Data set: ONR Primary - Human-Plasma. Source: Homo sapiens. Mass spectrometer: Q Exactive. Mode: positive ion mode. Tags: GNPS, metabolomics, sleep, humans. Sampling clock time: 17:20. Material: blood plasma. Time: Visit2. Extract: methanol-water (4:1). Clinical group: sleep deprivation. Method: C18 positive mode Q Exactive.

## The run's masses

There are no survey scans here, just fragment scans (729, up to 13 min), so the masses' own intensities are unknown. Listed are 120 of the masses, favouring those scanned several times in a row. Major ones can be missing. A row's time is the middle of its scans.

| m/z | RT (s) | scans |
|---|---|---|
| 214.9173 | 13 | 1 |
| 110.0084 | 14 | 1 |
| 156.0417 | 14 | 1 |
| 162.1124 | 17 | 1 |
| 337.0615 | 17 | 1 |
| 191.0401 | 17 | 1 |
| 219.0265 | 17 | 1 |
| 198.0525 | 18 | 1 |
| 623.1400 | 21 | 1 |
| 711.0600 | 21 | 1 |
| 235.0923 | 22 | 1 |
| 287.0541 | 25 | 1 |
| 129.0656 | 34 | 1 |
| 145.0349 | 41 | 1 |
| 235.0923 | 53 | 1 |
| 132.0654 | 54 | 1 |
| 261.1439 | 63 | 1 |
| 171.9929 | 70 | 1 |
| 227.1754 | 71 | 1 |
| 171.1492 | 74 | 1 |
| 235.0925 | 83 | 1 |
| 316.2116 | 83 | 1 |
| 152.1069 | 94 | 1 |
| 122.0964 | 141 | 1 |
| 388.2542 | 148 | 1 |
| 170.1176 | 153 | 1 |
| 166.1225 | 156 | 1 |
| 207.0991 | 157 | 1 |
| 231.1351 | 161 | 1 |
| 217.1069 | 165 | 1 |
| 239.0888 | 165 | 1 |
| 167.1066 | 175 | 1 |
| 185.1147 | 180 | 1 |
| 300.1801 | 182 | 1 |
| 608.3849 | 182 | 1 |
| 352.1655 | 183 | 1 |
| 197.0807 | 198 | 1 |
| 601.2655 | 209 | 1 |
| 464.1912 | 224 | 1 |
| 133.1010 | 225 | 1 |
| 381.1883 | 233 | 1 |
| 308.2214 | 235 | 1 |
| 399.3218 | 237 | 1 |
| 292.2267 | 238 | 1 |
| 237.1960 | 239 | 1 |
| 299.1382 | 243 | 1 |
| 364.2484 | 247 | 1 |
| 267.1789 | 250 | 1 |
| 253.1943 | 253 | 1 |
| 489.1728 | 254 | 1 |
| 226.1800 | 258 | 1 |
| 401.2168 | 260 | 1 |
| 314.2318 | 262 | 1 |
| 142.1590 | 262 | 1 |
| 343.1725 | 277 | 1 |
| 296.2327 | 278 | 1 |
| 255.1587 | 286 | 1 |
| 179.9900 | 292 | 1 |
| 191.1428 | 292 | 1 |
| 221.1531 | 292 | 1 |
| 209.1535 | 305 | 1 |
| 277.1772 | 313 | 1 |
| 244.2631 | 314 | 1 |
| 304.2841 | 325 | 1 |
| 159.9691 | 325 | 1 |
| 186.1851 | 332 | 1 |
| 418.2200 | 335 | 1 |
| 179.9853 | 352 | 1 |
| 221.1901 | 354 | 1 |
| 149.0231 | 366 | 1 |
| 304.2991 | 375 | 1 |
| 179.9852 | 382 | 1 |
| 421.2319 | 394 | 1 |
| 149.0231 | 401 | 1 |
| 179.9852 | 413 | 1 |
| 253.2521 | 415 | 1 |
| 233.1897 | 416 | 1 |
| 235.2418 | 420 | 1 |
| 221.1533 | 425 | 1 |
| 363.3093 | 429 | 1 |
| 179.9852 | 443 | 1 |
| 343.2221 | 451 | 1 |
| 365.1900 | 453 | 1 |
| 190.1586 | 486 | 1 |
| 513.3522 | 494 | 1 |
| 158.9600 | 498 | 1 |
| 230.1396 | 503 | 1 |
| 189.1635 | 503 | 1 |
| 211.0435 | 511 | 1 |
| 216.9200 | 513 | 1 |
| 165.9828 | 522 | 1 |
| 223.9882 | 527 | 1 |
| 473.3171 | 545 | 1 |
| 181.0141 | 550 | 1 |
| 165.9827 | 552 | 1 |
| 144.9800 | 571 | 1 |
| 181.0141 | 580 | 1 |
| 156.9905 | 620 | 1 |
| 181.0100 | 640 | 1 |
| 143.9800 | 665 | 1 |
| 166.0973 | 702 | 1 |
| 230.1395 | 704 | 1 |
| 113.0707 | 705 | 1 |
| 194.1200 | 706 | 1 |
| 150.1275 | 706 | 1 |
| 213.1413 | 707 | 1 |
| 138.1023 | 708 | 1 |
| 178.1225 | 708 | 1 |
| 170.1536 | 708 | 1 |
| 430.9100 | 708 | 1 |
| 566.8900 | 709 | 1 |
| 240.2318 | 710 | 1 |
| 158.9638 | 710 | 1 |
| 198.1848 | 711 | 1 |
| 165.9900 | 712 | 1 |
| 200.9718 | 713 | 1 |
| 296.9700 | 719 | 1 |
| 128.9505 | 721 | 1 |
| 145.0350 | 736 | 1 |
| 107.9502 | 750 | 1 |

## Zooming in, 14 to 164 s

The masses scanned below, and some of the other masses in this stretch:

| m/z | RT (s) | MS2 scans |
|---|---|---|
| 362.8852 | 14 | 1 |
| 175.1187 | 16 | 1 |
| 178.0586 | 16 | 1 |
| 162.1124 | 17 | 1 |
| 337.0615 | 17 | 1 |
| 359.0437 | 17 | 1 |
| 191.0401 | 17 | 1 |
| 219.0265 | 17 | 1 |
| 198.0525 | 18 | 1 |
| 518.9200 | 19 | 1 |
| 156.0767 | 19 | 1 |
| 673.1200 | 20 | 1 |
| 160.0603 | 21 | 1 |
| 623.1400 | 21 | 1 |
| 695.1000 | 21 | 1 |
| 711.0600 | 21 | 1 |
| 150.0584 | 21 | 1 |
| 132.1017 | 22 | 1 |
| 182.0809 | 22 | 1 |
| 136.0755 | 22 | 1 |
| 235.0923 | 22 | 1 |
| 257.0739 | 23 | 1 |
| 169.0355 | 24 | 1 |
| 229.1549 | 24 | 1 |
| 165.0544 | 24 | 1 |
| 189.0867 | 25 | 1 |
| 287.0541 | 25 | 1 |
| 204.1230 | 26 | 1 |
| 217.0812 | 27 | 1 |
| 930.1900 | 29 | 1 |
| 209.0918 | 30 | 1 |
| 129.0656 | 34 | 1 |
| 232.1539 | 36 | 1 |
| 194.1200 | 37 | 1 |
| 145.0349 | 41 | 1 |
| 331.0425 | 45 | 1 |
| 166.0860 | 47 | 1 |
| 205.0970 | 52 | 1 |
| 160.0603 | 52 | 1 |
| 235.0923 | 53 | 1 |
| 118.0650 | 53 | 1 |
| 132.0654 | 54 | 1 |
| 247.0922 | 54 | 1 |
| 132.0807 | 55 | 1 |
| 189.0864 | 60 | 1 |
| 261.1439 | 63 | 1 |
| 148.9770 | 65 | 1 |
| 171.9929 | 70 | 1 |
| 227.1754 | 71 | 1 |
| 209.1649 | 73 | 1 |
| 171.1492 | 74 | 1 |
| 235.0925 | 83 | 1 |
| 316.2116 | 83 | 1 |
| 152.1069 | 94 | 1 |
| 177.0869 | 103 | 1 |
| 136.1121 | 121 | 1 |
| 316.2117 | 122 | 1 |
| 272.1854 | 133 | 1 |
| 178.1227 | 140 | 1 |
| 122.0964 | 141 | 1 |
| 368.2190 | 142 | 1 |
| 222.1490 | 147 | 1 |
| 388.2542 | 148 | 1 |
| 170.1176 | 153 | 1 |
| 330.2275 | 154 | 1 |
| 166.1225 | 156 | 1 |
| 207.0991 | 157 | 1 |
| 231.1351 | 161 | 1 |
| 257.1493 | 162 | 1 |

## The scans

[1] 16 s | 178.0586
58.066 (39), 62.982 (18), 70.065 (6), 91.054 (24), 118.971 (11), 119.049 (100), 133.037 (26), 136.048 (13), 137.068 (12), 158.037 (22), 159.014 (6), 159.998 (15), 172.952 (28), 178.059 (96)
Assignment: Losses from the precursor: C2H2O to 136.048, CH3NO to 133.037. Tentative composition C6H9N3NaO2+. A better scan would help confirm this.

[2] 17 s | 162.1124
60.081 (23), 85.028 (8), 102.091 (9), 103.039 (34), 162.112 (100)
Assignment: The ion is C7H16NO3+. Confidence 1.00.

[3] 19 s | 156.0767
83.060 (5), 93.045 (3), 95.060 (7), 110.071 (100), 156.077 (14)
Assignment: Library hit: histidine; C6H9N3O2; [M+H]+; NC(Cc1cnc[nH]1)C(=O)O.

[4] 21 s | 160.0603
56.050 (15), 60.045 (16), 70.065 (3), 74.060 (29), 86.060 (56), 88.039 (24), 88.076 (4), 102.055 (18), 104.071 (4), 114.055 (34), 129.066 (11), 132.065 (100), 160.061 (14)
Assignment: The ion is C6H10NO4+. Confidence 1.00. Class: Carboxylic acids and derivatives. May be an in-source fragment.

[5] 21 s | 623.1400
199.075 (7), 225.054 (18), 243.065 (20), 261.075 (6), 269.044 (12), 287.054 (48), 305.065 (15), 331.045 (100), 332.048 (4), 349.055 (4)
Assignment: Formula candidates: C32H23N4O10+, score 0.14. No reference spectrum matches.

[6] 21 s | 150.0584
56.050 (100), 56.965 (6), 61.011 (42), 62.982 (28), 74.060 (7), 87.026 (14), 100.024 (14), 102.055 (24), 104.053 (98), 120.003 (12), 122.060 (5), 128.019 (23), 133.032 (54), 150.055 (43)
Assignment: Level 3: C5H11NO2S | [M+H]+ | Methionine or isomer | CSCCC(N)C(=O)O

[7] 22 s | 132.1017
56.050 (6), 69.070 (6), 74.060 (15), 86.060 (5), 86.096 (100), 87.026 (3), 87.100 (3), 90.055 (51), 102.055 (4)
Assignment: The ion is C6H14NO2+. Confidence 1.00. Class: Carboxylic acids and derivatives.

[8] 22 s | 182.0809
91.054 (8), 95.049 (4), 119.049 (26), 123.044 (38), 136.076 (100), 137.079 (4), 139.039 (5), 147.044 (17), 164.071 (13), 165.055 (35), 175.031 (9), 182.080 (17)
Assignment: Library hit: Tyrosine; C9H11NO3; [M+H]+; NC(Cc1ccc(O)cc1)C(=O)O. Stereochemistry is not determined.

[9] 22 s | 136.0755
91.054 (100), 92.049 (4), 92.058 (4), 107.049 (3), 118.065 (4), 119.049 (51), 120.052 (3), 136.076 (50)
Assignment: The ion is C8H10NO+. May be an in-source fragment. Confidence 1.00.

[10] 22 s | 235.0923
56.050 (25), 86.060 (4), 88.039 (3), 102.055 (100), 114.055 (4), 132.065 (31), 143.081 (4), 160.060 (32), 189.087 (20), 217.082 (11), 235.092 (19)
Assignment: Losses from the precursor: H2O to 217.082, CH2O2 to 189.087, C2H5NO2 to 160.060. Likely Ethylenediaminetriacetic acid, O=C(O)CNCCN(CC(=O)O)CC(=O)O (C8H14N2O6, [M+H]+). Confidence 0.71.
Ranked candidates for C8H14N2O6 [M+H]+: Ethylenediaminetriacetic acid, O=C(O)CNCCN(CC(=O)O)CC(=O)O 71%; something else 29%

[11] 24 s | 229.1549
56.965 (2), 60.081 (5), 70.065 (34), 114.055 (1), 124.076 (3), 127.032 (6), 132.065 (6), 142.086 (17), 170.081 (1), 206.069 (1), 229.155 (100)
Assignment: The ion is C11H21N2O3+. Confidence 0.99.

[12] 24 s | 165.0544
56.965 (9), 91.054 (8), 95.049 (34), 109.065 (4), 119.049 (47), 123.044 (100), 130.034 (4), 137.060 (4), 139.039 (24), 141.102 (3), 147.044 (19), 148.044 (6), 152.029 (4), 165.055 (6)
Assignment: Comes out with scan 8, and together they fit one molecule, C9H11NO3, as [M+H]+ there and [M+H-NH3]+ here. So this ion is probably C9H9O3+.

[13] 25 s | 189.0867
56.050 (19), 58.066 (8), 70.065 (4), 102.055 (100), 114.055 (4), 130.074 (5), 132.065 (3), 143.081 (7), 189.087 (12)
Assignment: The ion is C7H13N2O4+. Confidence 1.00.

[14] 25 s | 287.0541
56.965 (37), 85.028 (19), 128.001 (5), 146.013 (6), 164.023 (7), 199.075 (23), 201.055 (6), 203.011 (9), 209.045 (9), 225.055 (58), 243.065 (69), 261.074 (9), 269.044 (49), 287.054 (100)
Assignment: Precursor ion composition C15H11O6+; no structure assigned.

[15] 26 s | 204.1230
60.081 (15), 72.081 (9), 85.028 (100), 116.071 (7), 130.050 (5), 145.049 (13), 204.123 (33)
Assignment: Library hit: Acetylcarnitine; C9H18NO4; [M]+; CC(=O)OC(CC(=O)O)C[N+](C)(C)C.

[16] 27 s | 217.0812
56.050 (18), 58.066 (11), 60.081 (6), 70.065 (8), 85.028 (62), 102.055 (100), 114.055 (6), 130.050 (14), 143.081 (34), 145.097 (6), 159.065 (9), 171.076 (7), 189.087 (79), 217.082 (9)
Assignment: Comes out with scan 10, and together they fit one molecule, C8H14N2O6, as [M+H]+ there and [M+H-H2O]+ here. So this ion is probably C8H13N2O5+.
Ranked candidates: 2-[4-(carboxymethyl)-3-oxopiperazin-1-yl]acetic acid, O=C(O)CN1CCN(CC(=O)O)C(=O)C1 as [M+H]+ 23%; Ethylenediaminetriacetic acid, O=C(O)CNCCN(CC(=O)O)CC(=O)O as [M+H-H2O]+ 13%; something else 64%

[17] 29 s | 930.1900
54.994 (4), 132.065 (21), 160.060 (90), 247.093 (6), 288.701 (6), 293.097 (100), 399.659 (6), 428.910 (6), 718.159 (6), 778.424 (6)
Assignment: Fragments with one fitting formula: 160.060 C6H10NO4+, 132.065 C5H10NO3+. Formula: undetermined. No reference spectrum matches.

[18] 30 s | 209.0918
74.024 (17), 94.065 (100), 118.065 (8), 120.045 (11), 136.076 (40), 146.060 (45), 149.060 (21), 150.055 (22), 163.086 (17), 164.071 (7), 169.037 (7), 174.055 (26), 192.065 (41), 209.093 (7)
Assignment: Level 2: Kynurenine | C10H12N2O3 | [M+H]+ | Nc1ccccc1C(=O)CC(N)C(=O)O

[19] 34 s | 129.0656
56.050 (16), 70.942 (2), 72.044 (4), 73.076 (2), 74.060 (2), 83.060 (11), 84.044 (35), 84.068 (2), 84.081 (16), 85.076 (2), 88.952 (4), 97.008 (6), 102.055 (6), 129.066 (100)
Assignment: The ion is C5H9N2O2+. Confidence 1.00.

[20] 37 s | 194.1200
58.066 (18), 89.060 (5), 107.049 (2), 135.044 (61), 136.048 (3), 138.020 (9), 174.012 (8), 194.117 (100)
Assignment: Likely formula C11H15NO2 ([M+H]+, ion C11H16NO2+). Confidence 0.91.
Ranked candidates for C11H15NO2 [M+H]+: Butyl 4-aminobenzoate, CCCCOC(=O)c1ccc(N)cc1 17%; something else 83%

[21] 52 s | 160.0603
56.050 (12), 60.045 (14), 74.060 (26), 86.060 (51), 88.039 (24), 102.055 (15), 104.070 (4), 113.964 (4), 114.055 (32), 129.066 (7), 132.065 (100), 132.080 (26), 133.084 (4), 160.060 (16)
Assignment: The ion is C6H10NO4+. Confidence 0.99. Class: Carboxylic acids and derivatives. May be an in-source fragment.

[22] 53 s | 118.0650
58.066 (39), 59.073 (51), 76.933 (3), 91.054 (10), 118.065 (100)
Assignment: Losses from the precursor: HCN to 91.054. The ion is C8H8N+.

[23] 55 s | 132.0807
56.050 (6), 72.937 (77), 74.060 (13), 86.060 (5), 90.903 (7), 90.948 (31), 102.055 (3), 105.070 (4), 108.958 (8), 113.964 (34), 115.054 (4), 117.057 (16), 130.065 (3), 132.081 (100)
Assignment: The ion is C9H10N+. Much of the strong signal is not assigned to this ion.

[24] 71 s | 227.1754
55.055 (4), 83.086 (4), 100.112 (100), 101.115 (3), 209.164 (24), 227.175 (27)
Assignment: The ion is C12H23N2O2+. Confidence 1.00.

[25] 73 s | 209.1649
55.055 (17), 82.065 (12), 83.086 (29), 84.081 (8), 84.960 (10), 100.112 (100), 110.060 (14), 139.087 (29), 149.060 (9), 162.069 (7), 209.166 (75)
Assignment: Fragments with one fitting formula: 139.087 C7H11N2O+, 110.060 C6H8NO+, 100.112 C6H14N+, 83.086 C6H11+, 55.055 C4H7+. Formula candidates: C12H21N2O+, score 0.90. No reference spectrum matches.

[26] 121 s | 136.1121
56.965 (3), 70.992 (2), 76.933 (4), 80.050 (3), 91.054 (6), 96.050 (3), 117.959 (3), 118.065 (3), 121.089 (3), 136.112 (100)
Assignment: Losses from the precursor: C2H7N to 91.054, C4H8 to 80.050. The ion is C9H14N+.

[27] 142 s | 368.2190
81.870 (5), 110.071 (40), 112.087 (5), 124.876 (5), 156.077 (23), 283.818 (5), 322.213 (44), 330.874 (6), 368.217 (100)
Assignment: Losses from the precursor: CH2O2 to 322.213. Tentative composition C18H30N3O5+. A better scan would help confirm this. Confidence 0.73.
Ranked candidates for C18H29N3O5 [M+H]+: O=C(O)CCCCCCCCCCC(=O)NC(Cc1cnc[nH]1)C(=O)O (in silico) 13%; something else 87%

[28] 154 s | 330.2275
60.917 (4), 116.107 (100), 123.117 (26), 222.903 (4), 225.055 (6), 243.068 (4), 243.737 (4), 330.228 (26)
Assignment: Tentative composition C17H32NO5+. Confidence 0.72.

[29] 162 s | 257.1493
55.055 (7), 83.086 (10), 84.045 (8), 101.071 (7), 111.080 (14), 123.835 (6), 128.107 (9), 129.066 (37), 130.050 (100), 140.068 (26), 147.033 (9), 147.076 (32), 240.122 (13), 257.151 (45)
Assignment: Losses from the precursor: NH3 to 240.122. Likely formula C12H20N2O4 ([M+H]+, ion C12H21N2O4+). Confidence 0.72.
Ranked candidates for C12H20N2O4 [M+H]+: N(2)-[(2E)-3-methylhex-2-enoyl]-glutamine, CCCC(C)=CC(=O)NC(CCC(N)=O)C(=O)O 17%; 5-amino-2-(hept-2-enoylamino)-5-oxopentanoic acid, CCCCC=CC(=O)NC(CCC(N)=O)C(=O)O (in silico) 6%; something else 77%

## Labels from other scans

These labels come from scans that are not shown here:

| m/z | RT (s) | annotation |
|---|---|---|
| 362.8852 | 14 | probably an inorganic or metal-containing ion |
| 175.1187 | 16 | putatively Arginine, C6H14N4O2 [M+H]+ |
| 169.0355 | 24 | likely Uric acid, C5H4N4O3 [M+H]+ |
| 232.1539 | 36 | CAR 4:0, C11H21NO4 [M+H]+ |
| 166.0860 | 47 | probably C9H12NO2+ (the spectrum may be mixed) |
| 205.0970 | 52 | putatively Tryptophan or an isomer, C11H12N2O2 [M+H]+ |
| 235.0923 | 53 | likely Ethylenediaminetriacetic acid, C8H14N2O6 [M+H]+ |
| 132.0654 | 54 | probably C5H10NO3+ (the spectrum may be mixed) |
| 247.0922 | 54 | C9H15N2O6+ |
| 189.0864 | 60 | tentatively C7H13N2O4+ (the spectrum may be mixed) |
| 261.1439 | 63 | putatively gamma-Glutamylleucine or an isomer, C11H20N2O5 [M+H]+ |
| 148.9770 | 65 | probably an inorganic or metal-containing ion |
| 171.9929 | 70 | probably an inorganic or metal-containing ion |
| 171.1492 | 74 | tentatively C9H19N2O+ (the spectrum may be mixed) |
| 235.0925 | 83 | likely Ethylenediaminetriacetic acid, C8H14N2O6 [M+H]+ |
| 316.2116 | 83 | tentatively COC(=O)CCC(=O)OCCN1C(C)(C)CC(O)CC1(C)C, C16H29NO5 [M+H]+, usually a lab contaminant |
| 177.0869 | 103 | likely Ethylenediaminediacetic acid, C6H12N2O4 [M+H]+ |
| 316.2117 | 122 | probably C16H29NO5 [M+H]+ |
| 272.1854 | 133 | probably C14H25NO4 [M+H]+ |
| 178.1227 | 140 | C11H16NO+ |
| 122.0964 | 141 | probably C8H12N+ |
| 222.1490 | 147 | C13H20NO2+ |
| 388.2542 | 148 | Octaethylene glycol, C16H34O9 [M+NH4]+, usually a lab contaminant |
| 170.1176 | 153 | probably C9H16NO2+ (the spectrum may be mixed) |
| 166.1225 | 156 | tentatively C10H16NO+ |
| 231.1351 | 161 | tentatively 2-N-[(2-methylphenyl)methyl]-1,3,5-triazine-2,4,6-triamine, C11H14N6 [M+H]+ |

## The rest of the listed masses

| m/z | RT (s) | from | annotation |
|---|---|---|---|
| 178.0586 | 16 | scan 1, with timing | probably [M+Na]+ of the molecule that gives 156.0767 (putatively histidine) |
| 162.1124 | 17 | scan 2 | C7H16NO3+ |
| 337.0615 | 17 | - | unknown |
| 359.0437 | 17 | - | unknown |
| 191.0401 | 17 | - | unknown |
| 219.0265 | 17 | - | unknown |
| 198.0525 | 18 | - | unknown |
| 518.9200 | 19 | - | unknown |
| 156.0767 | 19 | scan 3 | putatively histidine, C6H9N3O2 [M+H]+ |
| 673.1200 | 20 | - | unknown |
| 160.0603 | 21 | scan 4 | C6H10NO4+ |
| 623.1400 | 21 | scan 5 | unknown |
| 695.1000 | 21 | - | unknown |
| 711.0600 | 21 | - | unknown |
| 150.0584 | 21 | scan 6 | tentatively Methionine or an isomer, C5H11NO2S [M+H]+ |
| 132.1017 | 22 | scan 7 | C6H14NO2+ |
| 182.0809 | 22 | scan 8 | putatively Tyrosine, C9H11NO3 [M+H]+ |
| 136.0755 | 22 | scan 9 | C8H10NO+ |
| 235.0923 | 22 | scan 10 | likely Ethylenediaminetriacetic acid, C8H14N2O6 [M+H]+ |
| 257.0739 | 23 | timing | probably [M+Na]+ of the molecule that gives 235.0923 (likely Ethylenediaminetriacetic acid) |
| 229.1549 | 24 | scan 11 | C11H21N2O3+ |
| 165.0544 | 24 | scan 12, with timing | probably [M+H-NH3]+ of the molecule that gives 182.0809 (putatively Tyrosine) |
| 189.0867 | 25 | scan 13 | C7H13N2O4+ |
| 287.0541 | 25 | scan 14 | C15H11O6+ |
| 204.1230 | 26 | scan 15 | putatively Acetylcarnitine, C9H18NO4 [M]+ |
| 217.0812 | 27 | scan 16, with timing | probably [M+H-H2O]+ of the molecule that gives 235.0923 (likely Ethylenediaminetriacetic acid) |
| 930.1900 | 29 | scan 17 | unknown |
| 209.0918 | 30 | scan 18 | putatively Kynurenine, C10H12N2O3 [M+H]+ |
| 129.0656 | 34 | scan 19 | C5H9N2O2+ |
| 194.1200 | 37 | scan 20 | probably C11H15NO2 [M+H]+ |
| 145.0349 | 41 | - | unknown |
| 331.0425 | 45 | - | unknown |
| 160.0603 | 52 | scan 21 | C6H10NO4+ |
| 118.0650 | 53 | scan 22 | probably C8H8N+ |
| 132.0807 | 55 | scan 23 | probably C9H10N+ (the spectrum may be mixed) |
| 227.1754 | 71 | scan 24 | C12H23N2O2+ |
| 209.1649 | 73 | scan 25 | unknown |
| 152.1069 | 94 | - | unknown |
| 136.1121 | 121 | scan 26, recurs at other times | probably C9H14N+ (perhaps background, or a peak's tail) |
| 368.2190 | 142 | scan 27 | tentatively C18H30N3O5+ |
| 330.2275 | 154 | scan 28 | tentatively C17H32NO5+ |
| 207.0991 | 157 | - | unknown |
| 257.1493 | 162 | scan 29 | probably C12H20N2O4 [M+H]+ |

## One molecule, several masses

- At 19 s, 2 masses probably come from one molecule, putatively histidine (C6H9N3O2): 156.0767 [M+H]+ and 178.0586 [M+Na]+.
- At 22 s, 2 masses probably come from one molecule, putatively Tyrosine (C9H11NO3): 182.0809 [M+H]+ and 165.0544 [M+H-NH3]+.
- At 22 s, 3 masses probably come from one molecule, likely Ethylenediaminetriacetic acid (C8H14N2O6): 235.0923 [M+H]+, 257.0739 [M+Na]+ and 217.0812 [M+H-H2O]+.